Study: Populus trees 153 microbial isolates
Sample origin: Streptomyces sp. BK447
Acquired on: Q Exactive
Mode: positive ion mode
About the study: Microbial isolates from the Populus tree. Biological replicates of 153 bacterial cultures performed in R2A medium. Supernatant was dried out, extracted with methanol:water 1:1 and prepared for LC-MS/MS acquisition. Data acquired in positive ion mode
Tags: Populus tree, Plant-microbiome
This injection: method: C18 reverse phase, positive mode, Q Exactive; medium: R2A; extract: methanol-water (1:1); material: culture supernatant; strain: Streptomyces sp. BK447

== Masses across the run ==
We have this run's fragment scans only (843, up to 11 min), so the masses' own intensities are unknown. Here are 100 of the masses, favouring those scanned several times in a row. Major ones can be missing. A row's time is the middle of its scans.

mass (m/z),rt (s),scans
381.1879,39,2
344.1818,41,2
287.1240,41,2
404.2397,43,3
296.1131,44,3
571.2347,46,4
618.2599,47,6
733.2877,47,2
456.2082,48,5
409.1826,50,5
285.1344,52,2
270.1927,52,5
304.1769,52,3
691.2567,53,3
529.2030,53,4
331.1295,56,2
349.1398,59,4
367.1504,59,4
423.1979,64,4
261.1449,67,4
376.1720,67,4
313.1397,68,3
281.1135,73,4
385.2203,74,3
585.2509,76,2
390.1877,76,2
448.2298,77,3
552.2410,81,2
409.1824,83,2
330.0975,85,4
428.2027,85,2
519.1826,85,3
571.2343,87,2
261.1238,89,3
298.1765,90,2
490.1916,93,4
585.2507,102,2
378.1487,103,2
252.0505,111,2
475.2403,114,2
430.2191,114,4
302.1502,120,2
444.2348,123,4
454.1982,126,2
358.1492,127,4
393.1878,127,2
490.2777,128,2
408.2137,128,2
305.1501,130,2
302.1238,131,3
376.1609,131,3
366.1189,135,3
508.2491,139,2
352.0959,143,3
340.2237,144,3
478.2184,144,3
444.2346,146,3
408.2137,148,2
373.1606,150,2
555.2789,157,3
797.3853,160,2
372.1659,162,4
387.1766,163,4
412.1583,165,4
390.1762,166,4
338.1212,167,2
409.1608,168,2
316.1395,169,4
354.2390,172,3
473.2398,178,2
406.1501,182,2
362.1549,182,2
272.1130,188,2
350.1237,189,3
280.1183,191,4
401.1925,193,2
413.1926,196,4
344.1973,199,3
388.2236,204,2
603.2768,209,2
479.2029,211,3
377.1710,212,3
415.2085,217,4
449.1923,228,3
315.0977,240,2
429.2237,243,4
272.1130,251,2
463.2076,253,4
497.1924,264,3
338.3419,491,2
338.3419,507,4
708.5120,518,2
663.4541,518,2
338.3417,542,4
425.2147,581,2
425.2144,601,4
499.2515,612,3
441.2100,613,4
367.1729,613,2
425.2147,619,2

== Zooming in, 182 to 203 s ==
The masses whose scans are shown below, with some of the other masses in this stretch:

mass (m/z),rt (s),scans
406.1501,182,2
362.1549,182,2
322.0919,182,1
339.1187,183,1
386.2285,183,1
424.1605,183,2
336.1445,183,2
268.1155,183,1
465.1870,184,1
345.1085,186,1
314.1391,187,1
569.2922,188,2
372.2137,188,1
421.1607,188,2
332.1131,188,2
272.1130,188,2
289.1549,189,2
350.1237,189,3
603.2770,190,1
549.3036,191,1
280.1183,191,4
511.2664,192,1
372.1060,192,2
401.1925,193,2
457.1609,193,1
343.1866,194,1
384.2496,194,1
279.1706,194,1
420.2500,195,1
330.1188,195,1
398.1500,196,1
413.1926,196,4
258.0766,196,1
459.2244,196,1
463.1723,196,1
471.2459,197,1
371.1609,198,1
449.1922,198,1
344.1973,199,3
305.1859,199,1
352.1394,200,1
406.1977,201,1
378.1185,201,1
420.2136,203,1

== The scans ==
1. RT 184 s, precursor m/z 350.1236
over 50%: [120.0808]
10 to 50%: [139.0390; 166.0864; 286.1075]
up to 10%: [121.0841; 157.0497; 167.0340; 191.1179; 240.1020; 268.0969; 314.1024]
Ion C17H20NO7+, likely [M+H]+ of C17H19NO7; structure open. Class: Carboxylic acids and derivatives.

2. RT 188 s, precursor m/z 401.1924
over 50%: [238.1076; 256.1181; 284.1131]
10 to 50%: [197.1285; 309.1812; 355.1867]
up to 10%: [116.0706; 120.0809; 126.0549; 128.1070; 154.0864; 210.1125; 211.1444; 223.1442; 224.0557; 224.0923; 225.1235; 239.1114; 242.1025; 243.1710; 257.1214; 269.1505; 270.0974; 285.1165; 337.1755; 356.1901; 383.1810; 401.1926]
Losses from the precursor: CH2O2 to 355.1867. Ion C18H29N2O8+, likely [M+H]+ of C18H28N2O8; structure open. A better scan would help confirm this.

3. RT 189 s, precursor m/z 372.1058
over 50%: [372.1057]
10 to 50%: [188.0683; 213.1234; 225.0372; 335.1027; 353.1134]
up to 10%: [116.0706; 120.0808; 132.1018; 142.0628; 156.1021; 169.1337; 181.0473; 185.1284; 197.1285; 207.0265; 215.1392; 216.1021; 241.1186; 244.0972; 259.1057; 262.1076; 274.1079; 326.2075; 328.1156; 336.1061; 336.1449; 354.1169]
Elutes with scan 1, and together they fit one molecule, C17H19NO7, as [M+H]+ there and [M+Na]+ here. The ion is then C17H19NNaO7+.

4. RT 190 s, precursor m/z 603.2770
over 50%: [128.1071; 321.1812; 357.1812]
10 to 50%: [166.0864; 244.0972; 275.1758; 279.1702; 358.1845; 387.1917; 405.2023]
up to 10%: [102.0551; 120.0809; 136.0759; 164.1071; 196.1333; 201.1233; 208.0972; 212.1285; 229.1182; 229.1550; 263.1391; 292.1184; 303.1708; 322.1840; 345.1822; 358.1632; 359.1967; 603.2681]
Fragments with one fitting formula: 166.0864 C9H12NO2+, 164.1071 C10H14NO+, 128.1071 C7H14NO+. No confident formula. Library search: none.

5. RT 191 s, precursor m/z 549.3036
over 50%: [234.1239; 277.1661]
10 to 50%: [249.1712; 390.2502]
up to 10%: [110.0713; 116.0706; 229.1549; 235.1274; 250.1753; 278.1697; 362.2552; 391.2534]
Tentative composition C26H41N6O7+. A better scan would help confirm this.

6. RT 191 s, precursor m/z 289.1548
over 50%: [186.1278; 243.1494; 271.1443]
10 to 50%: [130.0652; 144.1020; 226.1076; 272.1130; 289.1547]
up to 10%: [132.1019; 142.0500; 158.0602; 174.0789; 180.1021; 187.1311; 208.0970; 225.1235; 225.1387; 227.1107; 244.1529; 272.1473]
Peaks explained: 271.1443 C16H19N2O2+, 243.1494 C15H19N2O+, 186.1278 C13H16N+, 144.1020 C7H14NO2+. Ion C16H21N2O3+, likely [M+H]+ of C16H20N2O3; structure open. Class: Carboxylic acids and derivatives.

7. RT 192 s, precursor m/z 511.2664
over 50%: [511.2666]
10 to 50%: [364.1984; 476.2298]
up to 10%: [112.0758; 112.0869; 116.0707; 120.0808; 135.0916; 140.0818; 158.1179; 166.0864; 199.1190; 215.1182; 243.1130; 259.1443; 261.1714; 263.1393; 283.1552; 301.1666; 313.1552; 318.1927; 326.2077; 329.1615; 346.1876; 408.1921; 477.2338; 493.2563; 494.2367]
Assigned ions: 476.2298 C26H30N5O4+, 364.1984 C17H26N5O4+, 243.1130 C14H15N2O2+. Ion C26H35N6O5+, likely [M+H]+ of C26H34N6O5; structure open. Class: Polypeptides.

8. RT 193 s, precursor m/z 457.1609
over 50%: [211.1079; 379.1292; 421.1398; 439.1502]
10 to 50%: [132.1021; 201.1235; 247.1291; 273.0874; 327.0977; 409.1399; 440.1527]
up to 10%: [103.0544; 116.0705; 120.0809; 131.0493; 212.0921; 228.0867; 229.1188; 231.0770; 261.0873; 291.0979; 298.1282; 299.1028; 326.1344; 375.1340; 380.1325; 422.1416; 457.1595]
Losses from the precursor: H2O to 439.1502, 2 H2O to 421.1398. Fragments with one fitting formula: 132.1021 C6H14NO2+, 116.0705 C5H10NO2+, 103.0544 C8H7+. Candidate ion formulas, none certain: C23H25N2O8+ 0.81. If right, neutral C23H24N2O8, [M+H]+. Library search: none.

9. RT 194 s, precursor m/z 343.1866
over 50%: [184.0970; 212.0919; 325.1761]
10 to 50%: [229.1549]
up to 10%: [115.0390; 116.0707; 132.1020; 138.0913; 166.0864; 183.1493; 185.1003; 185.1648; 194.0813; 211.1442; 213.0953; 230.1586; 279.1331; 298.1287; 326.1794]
Ion C16H27N2O6+, likely [M+H]+ of C16H26N2O6; structure open.
Possible structures for C16H26N2O6 [M+H]+ (probability):
- 0.07 CCC(C)C(NC(=O)C1CCCN1C(=O)CCCC(=O)O)C(=O)O (in silico)
- 0.05 CC(C)CC(NC(=O)C1CCCN1C(=O)CCCC(=O)O)C(=O)O (in silico)
- 0.88 none of these

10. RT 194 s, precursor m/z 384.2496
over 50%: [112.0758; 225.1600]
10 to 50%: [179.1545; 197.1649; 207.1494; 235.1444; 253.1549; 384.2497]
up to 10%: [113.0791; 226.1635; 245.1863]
Fragment formulas: 253.1549 C13H21N2O3+, 225.1600 C12H21N2O2+, 179.1545 C11H19N2+, 112.0758 C6H10NO+. Ion C19H34N3O5+, likely [M+H]+ of C19H33N3O5; structure open. Class: Carboxylic acids and derivatives.

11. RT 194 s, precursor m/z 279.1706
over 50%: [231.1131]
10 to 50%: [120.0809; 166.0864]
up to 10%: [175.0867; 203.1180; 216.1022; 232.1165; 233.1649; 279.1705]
Ion formula C15H23N2O3+; adduct and structure open. Class: Carboxylic acids and derivatives.

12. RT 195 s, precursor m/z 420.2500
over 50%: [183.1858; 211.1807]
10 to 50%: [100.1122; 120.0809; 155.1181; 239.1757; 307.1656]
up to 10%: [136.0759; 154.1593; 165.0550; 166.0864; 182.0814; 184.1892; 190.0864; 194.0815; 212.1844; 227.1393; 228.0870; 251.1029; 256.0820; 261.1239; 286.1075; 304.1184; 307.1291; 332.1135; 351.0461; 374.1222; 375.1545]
Assigned product ions: 211.1807 C12H23N2O+, 183.1858 C11H23N2+, 155.1181 C8H15N2O+. Tentative composition C22H34N3O5+.

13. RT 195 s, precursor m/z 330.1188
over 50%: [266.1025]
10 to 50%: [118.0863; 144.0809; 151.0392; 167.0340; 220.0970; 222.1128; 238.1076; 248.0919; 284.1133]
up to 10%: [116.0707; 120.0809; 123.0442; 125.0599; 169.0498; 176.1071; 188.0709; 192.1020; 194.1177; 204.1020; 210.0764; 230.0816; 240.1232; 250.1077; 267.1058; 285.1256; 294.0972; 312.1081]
Ion C14H20NO8+, likely [M+H]+ of C14H19NO8; structure open. Class: Carboxylic acids and derivatives.

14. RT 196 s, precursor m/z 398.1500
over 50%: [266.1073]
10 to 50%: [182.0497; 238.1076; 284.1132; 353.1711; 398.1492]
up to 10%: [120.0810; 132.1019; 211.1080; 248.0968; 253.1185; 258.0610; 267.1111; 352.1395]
Losses from the precursor: C5H8O4 to 266.1073. [M+H]+ of C16H23N5O5S; best candidate, uncertain: 2-Methylthioribosyl-trans-zeatin, CSc1nc(NCC=C(C)CO)c2ncn(C3OC(CO)C(O)C3O)c2n1. A better scan would help confirm this.
Possible structures for C16H23N5O5S [M+H]+ (probability):
- 0.64 2-Methylthioribosyl-trans-zeatin, CSc1nc(NCC=C(C)CO)c2ncn(C3OC(CO)C(O)C3O)c2n1
- 0.36 none of these

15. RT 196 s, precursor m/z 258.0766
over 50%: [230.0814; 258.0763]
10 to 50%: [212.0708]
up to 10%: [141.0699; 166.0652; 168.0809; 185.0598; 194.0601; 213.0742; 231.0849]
Ion C14H12NO4+, likely [M+H]+ of C14H11NO4; structure open.

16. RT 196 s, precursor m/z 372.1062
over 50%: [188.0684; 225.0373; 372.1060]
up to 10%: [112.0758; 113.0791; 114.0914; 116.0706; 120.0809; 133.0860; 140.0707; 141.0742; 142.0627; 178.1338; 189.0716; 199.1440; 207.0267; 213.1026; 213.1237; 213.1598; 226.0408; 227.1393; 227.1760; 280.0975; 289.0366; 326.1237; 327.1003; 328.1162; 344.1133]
This mass peaks at the same time as that of scan 1, and together they fit one molecule, C17H19NO7, as [M+H]+ there and [M+Na]+ here. That would make the ion C17H19NNaO7+.

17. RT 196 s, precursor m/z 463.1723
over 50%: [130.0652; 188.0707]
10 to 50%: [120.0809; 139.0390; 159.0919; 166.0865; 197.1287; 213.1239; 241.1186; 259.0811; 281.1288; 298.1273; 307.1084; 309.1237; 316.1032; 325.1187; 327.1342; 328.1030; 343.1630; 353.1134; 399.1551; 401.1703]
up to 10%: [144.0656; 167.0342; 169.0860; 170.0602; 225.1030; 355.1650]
Fragments with one fitting formula: 166.0865 C9H12NO2+, 159.0919 C10H11N2+, 144.0656 C6H10NO3+, 139.0390 C7H7O3+, 130.0652 C9H8N+. Candidate ion formulas, none certain: C22H27N2O9+ 0.08. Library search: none.

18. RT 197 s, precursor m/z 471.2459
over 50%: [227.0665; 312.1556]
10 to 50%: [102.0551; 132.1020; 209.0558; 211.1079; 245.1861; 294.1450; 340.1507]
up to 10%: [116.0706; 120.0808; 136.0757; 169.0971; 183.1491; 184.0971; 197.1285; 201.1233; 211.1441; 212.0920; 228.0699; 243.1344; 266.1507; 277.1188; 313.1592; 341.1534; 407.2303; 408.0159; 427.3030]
Assigned product ions: 340.1507 C15H22N3O6+, 312.1556 C14H22N3O5+, 294.1450 C14H20N3O4+, 227.0665 C9H11N2O5+, 211.1079 C10H15N2O3+, 132.1020 C6H14NO2+. Tentative composition C21H35N4O8+.

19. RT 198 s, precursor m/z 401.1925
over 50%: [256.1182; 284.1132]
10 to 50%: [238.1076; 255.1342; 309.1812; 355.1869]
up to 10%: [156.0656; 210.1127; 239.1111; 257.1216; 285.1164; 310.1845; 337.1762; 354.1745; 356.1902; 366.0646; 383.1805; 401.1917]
Losses from the precursor: CH2O2 to 355.1869, C6H10O4 to 255.1342. Peaks explained: 355.1869 C17H27N2O6+, 284.1132 C13H18NO6+, 256.1182 C12H18NO5+, 238.1076 C12H16NO4+. Ion C18H29N2O8+, likely [M+H]+ of C18H28N2O8; structure open.

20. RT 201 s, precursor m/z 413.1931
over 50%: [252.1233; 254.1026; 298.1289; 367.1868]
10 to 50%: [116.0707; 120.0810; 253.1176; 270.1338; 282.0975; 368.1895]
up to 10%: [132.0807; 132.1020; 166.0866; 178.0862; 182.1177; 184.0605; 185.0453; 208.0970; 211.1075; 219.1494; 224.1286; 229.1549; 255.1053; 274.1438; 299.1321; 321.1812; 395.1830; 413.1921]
Ion C19H29N2O8+, likely [M+H]+ of C19H28N2O8; structure open. Class: Carboxylic acids and derivatives.

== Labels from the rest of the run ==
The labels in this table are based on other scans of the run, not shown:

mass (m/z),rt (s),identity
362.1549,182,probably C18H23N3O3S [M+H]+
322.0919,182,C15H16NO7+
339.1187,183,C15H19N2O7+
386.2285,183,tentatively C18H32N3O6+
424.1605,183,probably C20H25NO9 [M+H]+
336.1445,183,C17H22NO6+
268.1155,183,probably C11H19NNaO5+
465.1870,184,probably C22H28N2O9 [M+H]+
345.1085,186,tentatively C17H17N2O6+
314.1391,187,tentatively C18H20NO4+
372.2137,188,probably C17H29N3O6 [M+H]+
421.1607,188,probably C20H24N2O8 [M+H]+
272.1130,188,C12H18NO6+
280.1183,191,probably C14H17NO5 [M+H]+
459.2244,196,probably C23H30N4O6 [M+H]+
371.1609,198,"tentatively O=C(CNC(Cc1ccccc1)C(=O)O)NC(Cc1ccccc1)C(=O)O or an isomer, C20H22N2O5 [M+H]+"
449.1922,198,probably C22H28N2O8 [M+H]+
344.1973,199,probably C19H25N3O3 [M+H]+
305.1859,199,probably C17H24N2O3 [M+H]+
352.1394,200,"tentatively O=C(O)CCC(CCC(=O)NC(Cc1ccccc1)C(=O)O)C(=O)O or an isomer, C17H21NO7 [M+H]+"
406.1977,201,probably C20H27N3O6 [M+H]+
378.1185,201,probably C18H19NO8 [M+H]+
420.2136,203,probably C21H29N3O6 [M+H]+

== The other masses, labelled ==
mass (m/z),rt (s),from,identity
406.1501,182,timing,probably [M+H-H2O]+ of the molecule that gives 424.1605 (C20H25NO9)
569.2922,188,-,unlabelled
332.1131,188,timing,probably [M+H-H2O]+ of the molecule that gives 350.1237 (C17H19NO7)
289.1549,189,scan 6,probably C16H20N2O3 [M+H]+
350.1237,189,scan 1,probably C17H19NO7 [M+H]+
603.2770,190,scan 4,unlabelled
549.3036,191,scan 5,tentatively C26H41N6O7+
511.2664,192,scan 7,probably C26H34N6O5 [M+H]+
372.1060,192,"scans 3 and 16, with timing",probably [M+Na]+ of the molecule that gives 350.1237 (C17H19NO7)
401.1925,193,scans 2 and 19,probably C18H28N2O8 [M+H]+
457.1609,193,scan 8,unlabelled
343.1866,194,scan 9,probably C16H26N2O6 [M+H]+
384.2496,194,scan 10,probably C19H33N3O5 [M+H]+
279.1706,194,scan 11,C15H23N2O3+
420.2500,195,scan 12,tentatively C22H34N3O5+
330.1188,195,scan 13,probably C14H19NO8 [M+H]+
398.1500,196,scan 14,"tentatively 2-Methylthioribosyl-trans-zeatin, C16H23N5O5S [M+H]+"
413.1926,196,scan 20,probably C19H28N2O8 [M+H]+
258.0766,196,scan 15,probably C14H11NO4 [M+H]+
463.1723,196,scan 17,unlabelled
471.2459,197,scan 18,tentatively C21H35N4O8+

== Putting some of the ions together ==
- At 183 s, 2 masses probably come from one molecule, C20H25NO9: 424.1605 [M+H]+ and 406.1501 [M+H-H2O]+.
- At 189 s, 3 masses probably come from one molecule, C17H19NO7: 350.1237 [M+H]+, 372.1060 [M+Na]+ and 332.1131 [M+H-H2O]+.